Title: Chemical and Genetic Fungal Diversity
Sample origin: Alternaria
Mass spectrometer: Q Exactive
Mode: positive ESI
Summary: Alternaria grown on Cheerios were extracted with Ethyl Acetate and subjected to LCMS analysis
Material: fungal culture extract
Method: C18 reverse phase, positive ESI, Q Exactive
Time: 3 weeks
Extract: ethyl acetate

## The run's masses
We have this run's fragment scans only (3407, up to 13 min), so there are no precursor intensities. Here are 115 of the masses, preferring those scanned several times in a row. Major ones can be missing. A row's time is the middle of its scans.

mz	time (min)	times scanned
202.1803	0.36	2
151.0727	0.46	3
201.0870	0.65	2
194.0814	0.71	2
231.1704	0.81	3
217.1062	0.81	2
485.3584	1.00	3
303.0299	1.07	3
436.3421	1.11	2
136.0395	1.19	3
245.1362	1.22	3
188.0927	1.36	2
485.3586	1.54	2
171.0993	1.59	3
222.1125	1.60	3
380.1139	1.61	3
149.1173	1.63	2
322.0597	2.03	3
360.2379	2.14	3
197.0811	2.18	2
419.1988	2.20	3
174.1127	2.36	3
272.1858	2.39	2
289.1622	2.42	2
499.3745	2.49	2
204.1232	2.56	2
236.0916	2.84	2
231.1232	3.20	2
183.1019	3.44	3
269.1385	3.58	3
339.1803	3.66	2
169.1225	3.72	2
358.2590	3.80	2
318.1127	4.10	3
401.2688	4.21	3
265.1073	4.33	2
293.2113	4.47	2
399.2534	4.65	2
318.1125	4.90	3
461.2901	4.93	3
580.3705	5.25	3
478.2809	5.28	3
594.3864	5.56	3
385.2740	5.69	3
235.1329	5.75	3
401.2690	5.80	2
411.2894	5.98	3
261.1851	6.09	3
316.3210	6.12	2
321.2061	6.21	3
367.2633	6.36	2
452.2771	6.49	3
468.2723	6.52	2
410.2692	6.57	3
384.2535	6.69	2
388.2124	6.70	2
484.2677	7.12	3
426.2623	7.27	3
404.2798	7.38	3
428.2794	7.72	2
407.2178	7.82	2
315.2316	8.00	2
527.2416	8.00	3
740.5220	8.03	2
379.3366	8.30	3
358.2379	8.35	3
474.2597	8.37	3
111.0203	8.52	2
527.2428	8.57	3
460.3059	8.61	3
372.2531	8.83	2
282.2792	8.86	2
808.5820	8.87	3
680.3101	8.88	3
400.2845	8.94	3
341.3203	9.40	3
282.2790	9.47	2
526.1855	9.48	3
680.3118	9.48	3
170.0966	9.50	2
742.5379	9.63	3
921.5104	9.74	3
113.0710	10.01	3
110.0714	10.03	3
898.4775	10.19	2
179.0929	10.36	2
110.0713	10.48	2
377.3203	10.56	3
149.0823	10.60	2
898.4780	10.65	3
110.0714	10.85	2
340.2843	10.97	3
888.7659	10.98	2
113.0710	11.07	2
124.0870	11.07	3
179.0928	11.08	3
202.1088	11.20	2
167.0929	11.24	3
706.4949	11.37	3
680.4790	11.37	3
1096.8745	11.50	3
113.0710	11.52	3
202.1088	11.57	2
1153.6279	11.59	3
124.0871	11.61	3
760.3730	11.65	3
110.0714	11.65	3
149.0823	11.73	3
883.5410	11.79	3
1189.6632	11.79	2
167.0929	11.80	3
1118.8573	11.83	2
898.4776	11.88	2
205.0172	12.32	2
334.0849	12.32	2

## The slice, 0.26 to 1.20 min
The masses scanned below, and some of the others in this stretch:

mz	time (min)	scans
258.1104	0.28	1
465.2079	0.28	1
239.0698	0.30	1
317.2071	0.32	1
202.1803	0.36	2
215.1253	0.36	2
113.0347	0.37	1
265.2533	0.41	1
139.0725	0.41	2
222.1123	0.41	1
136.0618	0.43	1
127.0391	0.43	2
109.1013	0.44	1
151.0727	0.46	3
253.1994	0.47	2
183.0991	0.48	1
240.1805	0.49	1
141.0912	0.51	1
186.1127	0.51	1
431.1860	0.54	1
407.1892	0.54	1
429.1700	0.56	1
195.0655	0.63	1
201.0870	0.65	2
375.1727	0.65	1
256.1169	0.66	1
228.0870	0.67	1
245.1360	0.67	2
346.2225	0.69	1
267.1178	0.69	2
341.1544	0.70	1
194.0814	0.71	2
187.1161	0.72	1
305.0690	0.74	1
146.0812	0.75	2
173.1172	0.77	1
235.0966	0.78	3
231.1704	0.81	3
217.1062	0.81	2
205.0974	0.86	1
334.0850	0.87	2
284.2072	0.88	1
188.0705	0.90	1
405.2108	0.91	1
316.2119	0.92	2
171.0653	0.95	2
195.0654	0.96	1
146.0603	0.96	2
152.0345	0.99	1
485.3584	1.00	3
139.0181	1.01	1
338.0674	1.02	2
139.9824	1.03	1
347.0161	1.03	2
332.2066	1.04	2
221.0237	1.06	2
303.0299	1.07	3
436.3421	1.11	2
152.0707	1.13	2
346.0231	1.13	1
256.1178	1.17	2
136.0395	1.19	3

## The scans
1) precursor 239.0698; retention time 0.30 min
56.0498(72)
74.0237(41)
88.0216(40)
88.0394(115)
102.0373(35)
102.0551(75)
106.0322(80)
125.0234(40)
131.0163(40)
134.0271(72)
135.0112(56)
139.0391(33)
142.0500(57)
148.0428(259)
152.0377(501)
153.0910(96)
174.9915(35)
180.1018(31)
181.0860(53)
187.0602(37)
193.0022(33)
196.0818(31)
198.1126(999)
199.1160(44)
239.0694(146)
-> The ion is C7H15N2O5S+.

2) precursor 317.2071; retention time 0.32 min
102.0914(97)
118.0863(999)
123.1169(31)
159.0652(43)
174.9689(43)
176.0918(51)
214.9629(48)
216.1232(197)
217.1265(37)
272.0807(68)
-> Likely formula C15H28N2O5 ([M+H]+, ion C15H29N2O5+). Likely class: Carboxylic acids and derivatives.
Annotated peaks: 102.0914: C5H12NO+; 118.0863: C5H12NO2+; 159.0652: C7H11O4+; 176.0918: C7H14NO4+; 216.1232: C10H18NO4+
Structure candidates for C15H28N2O5 [M+H]+, most likely first: CC(C)C(NC(=O)C(NC(=O)OC(C)(C)C)C(C)C)C(=O)O: 0.15; CCCC(=O)NC(C(=O)NC(C(=O)O)C(C)C)C(O)C(C)C: 0.04; none of these: 0.81

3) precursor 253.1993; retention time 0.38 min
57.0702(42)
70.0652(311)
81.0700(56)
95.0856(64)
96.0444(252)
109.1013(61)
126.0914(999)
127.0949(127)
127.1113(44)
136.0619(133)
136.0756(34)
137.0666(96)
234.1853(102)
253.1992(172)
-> Fragments with one fitting formula: 109.1013 C8H13+, 95.0856 C7H11+, 81.0700 C6H9+, 70.0652 C4H8N+. Possible markers: 70.0652 (proline immonium).

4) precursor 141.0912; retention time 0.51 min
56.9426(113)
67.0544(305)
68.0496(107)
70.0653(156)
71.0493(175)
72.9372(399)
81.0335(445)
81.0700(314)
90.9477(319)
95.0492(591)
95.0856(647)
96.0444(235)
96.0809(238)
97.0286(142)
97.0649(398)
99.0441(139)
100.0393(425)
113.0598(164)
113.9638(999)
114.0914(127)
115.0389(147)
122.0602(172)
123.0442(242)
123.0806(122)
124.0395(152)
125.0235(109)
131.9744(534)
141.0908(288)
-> Neutral losses: C2H4 to 113.0598, CH2O2 to 95.0856, C2H6O to 95.0492, C2H4O2 to 81.0700. Fragments with one fitting formula: 123.0806 C8H11O+, 113.0598 C6H9O2+, 99.0441 C5H7O2+, 97.0649 C6H9O+, 97.0286 C5H5O2+, 96.0809 C6H10N+, 96.0444 C5H6NO+, 95.0856 C7H11+, 95.0492 C6H7O+, 81.0700 C6H9+, 81.0335 C5H5O+, 71.0493 C4H7O+, 70.0653 C4H8N+, 68.0496 C4H6N+, 67.0544 C5H7+. Possible markers: 70.0653 (proline immonium).

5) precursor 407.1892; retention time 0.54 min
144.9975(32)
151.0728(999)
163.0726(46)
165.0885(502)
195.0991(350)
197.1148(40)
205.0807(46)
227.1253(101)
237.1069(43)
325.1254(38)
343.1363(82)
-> Neutral losses: C6H12O6 to 227.1253. Formula candidates: C16H32NaO10+ 0.54. If right, neutral C16H32O10, [M+Na]+. Under C16H32NaO10+: peaks explained: 227.1253 C10H20NaO4+, 195.0991 C9H16NaO3+, 165.0885 C8H14NaO2+, 151.0728 C7H12NaO2+.

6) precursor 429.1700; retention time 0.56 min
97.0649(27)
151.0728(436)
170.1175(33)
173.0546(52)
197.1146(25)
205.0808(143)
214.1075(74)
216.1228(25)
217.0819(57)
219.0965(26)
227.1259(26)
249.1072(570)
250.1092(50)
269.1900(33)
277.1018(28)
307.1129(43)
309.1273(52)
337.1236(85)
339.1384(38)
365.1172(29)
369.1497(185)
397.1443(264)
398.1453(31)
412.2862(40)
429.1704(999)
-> Neutral losses: CH4O to 397.1443, C2H4O2 to 369.1497, C6H12O6 to 249.1072. Fragments with one fitting formula: 170.1175 C9H16NO2+.

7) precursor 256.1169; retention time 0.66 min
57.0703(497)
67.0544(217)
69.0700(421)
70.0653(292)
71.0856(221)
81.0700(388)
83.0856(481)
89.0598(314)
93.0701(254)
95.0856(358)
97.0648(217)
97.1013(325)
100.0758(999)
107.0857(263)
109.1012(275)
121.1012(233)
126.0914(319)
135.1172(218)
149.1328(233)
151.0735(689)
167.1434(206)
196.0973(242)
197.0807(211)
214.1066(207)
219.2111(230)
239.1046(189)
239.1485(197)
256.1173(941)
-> Ion formula probably C12H18NO5+. This scan alone may not settle the call.
Annotated peaks: 57.0703: C4H9+; 67.0544: C5H7+; 69.0700: C5H9+; 70.0653: C4H8N+; 71.0856: C5H11+; 81.0700: C6H9+; 83.0856: C6H11+; 89.0598: C4H9O2+; 93.0701: C7H9+; 95.0856: C7H11+; 97.0648: C6H9O+; 97.1013: C7H13+; 100.0758: C5H10NO+; 107.0857: C8H11+; 109.1012: C8H13+; 121.1012: C9H13+; 126.0914: C7H12NO+; 135.1172: C10H15+; 149.1328: C11H17+; 196.0973: C10H14NO3+ (loss of C2H4O2); 197.0807: C10H13O4+ (loss of C2H5NO); 214.1066: C10H16NO4+ (loss of C2H2O); 256.1173: precursor

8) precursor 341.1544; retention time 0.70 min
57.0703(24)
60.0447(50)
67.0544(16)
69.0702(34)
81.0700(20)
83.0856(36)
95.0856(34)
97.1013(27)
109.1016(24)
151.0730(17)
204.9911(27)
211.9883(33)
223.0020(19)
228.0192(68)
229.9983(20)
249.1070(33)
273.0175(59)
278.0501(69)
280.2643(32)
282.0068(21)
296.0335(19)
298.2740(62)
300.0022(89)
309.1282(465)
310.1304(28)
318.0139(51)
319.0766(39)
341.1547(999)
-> Neutral losses: CH4O to 309.1282. Fragments with one fitting formula: 109.1016 C8H13+, 97.1013 C7H13+, 95.0856 C7H11+, 83.0856 C6H11+, 69.0702 C5H9+, 60.0447 C2H6NO+, 57.0703 C4H9+.

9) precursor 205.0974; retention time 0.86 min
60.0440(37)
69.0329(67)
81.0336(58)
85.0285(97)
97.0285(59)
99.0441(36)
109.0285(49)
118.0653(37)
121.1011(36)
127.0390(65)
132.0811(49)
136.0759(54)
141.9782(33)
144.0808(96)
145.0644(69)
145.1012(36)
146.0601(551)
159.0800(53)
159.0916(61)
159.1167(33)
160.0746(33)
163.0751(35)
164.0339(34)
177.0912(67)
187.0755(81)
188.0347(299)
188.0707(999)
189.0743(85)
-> C11H12N2O2, [M+H]+: Tryptophan or an isomer (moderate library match). NC(Cc1c[nH]c2ccccc12)C(=O)O The spectrum does not separate it from O=C(O)CNCc1c[nH]c2ccccc12. Belongs to Indoles and derivatives.
Annotated peaks: 118.0653: C8H8N+ (loss of C3H5NO2); 132.0811: C9H10N+ (loss of C2H3NO2); 144.0808: C10H10N+ (loss of CH3NO2); 146.0601: C9H8NO+ (loss of C2H5NO); 159.0916: C10H11N2+ (loss of CH2O2); 188.0707: C11H10NO2+ (loss of NH3)

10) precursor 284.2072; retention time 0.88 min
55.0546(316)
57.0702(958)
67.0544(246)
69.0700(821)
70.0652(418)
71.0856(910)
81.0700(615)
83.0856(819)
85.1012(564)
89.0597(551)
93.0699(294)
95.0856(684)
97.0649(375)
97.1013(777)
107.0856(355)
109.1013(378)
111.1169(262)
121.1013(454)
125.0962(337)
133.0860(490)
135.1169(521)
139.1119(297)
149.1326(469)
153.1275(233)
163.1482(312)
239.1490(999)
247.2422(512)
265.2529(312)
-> Ion formula probably C12H30NO6+.
Annotated peaks: 55.0546: C4H7+; 57.0702: C4H9+; 67.0544: C5H7+; 69.0700: C5H9+; 71.0856: C5H11+; 81.0700: C6H9+; 83.0856: C6H11+; 85.1012: C6H13+; 89.0597: C4H9O2+; 93.0699: C7H9+; 95.0856: C7H11+; 97.0649: C6H9O+; 97.1013: C7H13+; 107.0856: C8H11+; 109.1013: C8H13+; 111.1169: C8H15+; 121.1013: C9H13+; 125.0962: C8H13O+; 133.0860: C6H13O3+; 135.1169: C10H15+; 139.1119: C9H15O+; 149.1326: C11H17+; 153.1275: C10H17O+; 239.1490: C10H23O6+ (loss of C2H7N)

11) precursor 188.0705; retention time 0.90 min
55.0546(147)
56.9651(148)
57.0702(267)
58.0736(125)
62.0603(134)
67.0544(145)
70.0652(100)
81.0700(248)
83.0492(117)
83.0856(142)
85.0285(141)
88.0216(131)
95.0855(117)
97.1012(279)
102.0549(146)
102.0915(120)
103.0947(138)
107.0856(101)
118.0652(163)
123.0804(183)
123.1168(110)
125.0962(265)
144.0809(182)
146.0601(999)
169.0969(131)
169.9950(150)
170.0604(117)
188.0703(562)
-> Elutes with scan 9, and together they fit one molecule, C11H12N2O2, as [M+H]+ there and [M+H-NH3]+ here. That would make the ion C11H10NO2+.

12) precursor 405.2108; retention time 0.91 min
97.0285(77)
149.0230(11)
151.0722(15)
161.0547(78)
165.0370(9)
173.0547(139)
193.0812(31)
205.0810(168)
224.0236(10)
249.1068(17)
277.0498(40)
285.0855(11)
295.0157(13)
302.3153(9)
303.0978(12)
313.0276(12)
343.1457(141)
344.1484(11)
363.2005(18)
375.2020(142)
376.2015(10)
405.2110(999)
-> Ion formula probably C18H30N4NaO5+.

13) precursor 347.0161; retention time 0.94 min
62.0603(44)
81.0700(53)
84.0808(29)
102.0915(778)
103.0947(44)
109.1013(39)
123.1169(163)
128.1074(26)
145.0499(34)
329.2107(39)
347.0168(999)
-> Fragments with one fitting formula: 123.1169 C9H15+, 109.1013 C8H13+, 102.0915 C5H12NO+, 81.0700 C6H9+, 62.0603 C2H8NO+.

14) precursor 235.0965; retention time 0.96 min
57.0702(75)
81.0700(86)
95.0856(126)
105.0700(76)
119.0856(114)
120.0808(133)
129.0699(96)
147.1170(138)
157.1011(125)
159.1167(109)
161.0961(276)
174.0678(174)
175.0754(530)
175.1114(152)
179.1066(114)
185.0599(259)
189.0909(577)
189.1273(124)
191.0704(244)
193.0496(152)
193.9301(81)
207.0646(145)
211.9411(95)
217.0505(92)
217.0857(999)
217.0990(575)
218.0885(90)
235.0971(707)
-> Neutral losses: H2O to 217.0857, CH2O2 to 189.0909, C2H4O2 to 175.0754, C2H2O3 to 161.0961. Fragments with one fitting formula: 159.1167 C12H15+, 157.1011 C12H13+, 147.1170 C11H15+, 129.0699 C10H9+, 119.0856 C9H11+, 105.0700 C8H9+, 95.0856 C7H11+, 81.0700 C6H9+, 57.0702 C4H9+.

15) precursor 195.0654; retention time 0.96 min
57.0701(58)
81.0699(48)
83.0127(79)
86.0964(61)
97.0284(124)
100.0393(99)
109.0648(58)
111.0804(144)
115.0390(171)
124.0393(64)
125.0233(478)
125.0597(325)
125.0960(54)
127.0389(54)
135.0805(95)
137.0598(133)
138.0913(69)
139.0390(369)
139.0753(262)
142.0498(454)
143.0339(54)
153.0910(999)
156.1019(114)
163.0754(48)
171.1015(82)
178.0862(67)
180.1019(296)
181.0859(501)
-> Likely formula C10H10O4 ([M+H]+, ion C10H11O4+). Much of the strong signal is not assigned to this ion.

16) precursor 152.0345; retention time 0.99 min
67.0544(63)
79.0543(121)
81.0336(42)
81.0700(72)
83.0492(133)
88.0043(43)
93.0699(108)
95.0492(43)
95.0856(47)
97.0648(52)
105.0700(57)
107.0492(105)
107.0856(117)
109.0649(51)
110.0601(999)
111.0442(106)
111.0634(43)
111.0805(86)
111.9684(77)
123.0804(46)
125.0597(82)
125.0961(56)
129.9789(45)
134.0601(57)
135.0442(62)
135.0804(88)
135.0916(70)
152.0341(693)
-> No annotation.

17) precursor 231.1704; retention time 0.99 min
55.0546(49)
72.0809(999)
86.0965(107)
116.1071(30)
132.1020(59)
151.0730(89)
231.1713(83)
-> Likely formula C11H22N2O3 ([M+H]+, ion C11H23N2O3+). Likely class: Carboxylic acids and derivatives.
Annotated peaks: 55.0546: C4H7+; 72.0809: C4H10N+; 86.0965: C5H12N+; 132.1020: C6H14NO2+ (loss of C5H9NO); 231.1713: precursor
Structure candidates for C11H22N2O3 [M+H]+, most likely first: Valylleucine, CC(C)CC(NC(=O)C(N)C(C)C)C(=O)O: 0.14; ValylIsoleucine, CCC(C)C(NC(=O)C(N)C(C)C)C(=O)O: 0.06; none of these: 0.80

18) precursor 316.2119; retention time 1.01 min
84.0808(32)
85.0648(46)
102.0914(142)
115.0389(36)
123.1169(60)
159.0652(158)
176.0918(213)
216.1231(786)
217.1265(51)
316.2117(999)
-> Tentatively COC(=O)CCC(=O)OCCN1C(C)(C)CC(O)CC1(C)C (C16H29NO5, [M+H]+).
Annotated peaks: 84.0808: C5H10N+; 85.0648: C5H9O+; 102.0914: C5H12NO+; 115.0389: C5H7O3+; 123.1169: C9H15+; 159.0652: C7H11O4+; 176.0918: C7H14NO4+; 216.1231: C10H18NO4+; 316.2117: precursor
Structure candidates for C16H29NO5 [M+H]+, most likely first: COC(=O)CCC(=O)OCCN1C(C)(C)CC(O)CC1(C)C: 0.66; C=C(CC(=O)OC)OOCCN1C(C)(C)CC(O)CC1(C)C: 0.06; COC(=O)CCC(=O)OCCN1C(C)(C)CCC(O)C1(C)C: 0.03; none of these: 0.25

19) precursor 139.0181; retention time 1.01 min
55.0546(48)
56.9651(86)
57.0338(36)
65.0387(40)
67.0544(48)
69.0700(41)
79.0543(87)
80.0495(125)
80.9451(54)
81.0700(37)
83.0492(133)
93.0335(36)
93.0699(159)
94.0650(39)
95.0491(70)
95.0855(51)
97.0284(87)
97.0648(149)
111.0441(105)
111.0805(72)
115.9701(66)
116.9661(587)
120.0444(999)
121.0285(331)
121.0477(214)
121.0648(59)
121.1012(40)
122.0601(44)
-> No confident match or formula.

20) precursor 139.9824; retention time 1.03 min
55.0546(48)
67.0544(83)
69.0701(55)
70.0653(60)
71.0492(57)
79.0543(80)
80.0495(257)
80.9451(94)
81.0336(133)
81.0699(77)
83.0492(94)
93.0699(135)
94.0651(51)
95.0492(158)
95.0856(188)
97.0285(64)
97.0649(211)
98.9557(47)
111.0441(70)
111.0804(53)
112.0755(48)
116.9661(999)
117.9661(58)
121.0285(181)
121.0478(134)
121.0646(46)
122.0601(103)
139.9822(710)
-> Unassigned.

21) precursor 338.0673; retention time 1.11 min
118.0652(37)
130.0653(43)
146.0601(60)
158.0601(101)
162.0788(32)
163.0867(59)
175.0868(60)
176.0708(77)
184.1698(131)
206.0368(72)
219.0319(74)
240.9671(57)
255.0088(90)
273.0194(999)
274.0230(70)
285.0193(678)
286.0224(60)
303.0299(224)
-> Likely formula C12H14Cl2N2O4 ([M+NH4]+, ion C12H18Cl2N3O4+). Likely class: Benzene and substituted derivatives.
Annotated peaks: 130.0653: C9H8N+; 146.0601: C9H8NO+; 158.0601: C10H8NO+; 163.0867: C9H11N2O+; 175.0868: C10H11N2O+; 176.0708: C10H10NO2+; 206.0368: C11H9ClNO+; 219.0319: C11H8ClN2O+; 255.0088: C11H9Cl2N2O+; 273.0194: C11H11Cl2N2O2+; 285.0193: C12H11Cl2N2O2+ (loss of 2 H2O + NH3); 303.0299: C12H13Cl2N2O3+ (loss of H2O + NH3)
Structure candidates for C12H14Cl2N2O4 [M+NH4]+, most likely first: NC(=O)c1ccc(C(O)C(CO)NC(=O)C(Cl)Cl)cc1: 0.18; O=CNc1ccc(C(O)C(CO)NC(=O)C(Cl)Cl)cc1 (in silico): 0.12; none of these: 0.70

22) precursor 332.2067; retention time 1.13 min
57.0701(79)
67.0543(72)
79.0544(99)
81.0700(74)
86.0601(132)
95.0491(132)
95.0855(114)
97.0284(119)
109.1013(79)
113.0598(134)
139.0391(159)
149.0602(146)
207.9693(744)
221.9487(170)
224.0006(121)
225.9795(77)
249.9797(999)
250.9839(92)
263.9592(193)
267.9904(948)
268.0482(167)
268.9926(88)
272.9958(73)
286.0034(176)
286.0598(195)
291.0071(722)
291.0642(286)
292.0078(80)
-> Ion formula probably C16H30NO6+. This scan alone may not settle the call. Much of the strong signal is not assigned to this ion.

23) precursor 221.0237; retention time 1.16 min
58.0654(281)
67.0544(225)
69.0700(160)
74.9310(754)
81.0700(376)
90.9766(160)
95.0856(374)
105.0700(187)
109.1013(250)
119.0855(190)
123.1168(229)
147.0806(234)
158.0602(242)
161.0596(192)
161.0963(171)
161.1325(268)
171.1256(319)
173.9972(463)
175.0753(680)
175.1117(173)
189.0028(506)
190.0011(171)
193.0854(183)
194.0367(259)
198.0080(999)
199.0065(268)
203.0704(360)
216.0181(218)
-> Reads as calcium adduct ion (CaC5H12N3O2Cl+).

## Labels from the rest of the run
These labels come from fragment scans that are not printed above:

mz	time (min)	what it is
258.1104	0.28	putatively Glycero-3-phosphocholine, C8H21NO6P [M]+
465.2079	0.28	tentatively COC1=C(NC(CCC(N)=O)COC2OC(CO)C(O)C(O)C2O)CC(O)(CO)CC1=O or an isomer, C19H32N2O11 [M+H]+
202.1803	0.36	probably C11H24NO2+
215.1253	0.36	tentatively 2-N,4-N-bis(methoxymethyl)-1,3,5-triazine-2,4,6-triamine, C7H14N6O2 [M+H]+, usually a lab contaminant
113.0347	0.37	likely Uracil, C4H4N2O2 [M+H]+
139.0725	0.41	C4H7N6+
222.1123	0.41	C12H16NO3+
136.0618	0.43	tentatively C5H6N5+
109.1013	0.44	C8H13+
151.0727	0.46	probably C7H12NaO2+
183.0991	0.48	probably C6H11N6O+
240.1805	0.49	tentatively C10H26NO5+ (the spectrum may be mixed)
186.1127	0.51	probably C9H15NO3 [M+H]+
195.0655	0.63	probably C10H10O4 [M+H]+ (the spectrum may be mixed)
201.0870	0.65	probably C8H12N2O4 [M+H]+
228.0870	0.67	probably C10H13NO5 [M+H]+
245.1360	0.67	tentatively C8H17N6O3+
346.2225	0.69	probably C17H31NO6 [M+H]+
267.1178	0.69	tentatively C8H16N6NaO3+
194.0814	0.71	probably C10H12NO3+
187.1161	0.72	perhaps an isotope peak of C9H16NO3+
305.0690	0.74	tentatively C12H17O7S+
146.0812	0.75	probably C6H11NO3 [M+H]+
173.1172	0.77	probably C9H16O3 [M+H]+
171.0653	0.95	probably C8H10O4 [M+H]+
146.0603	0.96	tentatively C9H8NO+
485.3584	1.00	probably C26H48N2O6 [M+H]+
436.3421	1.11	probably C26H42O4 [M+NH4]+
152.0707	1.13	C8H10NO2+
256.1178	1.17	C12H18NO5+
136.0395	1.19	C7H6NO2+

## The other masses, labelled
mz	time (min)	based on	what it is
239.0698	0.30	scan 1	probably C7H15N2O5S+
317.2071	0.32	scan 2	probably C15H28N2O5 [M+H]+
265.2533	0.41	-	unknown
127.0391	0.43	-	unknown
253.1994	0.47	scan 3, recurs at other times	unknown (perhaps background, or a peak's tail)
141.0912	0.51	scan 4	unknown
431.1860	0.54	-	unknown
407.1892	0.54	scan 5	unknown
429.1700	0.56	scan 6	unknown
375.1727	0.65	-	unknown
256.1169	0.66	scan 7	tentatively C12H18NO5+
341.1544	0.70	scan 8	unknown
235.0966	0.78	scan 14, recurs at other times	unknown (perhaps background, or a peak's tail)
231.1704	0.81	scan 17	probably C11H22N2O3 [M+H]+
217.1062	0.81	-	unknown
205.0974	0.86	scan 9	tentatively Tryptophan or an isomer, C11H12N2O2 [M+H]+
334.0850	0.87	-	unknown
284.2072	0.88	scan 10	tentatively C12H30NO6+
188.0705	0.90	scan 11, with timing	probably [M+H-NH3]+ of the molecule that gives 205.0974 (tentatively Tryptophan or an isomer)
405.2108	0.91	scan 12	tentatively C18H30N4NaO5+
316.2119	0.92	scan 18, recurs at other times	tentatively COC(=O)CCC(=O)OCCN1C(C)(C)CC(O)CC1(C)C, C16H29NO5 [M+H]+, usually a lab contaminant (perhaps background, or a peak's tail)
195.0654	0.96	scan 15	probably C10H10O4 [M+H]+ (the spectrum may be mixed)
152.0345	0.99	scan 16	unknown
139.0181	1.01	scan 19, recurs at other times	unknown (perhaps background, or a peak's tail)
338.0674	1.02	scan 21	probably C12H14Cl2N2O4 [M+NH4]+
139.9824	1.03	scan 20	unknown
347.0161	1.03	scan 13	unknown
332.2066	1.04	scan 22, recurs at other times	tentatively C16H30NO6+ (the spectrum may be mixed) (perhaps background, or a peak's tail)
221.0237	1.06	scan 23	probably a calcium adduct ion
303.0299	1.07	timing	probably [M+H-H2O]+ of the molecule that gives 338.0674 (C12H14Cl2N2O4)
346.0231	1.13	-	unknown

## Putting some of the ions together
- At 0.86 min, 2 masses probably come from one molecule, tentatively Tryptophan or an isomer (C11H12N2O2): 205.0974 [M+H]+ and 188.0705 [M+H-NH3]+.
- At 1.02 min, 2 masses probably come from one molecule, C12H14Cl2N2O4: 338.0674 [M+NH4]+ and 303.0299 [M+H-H2O]+.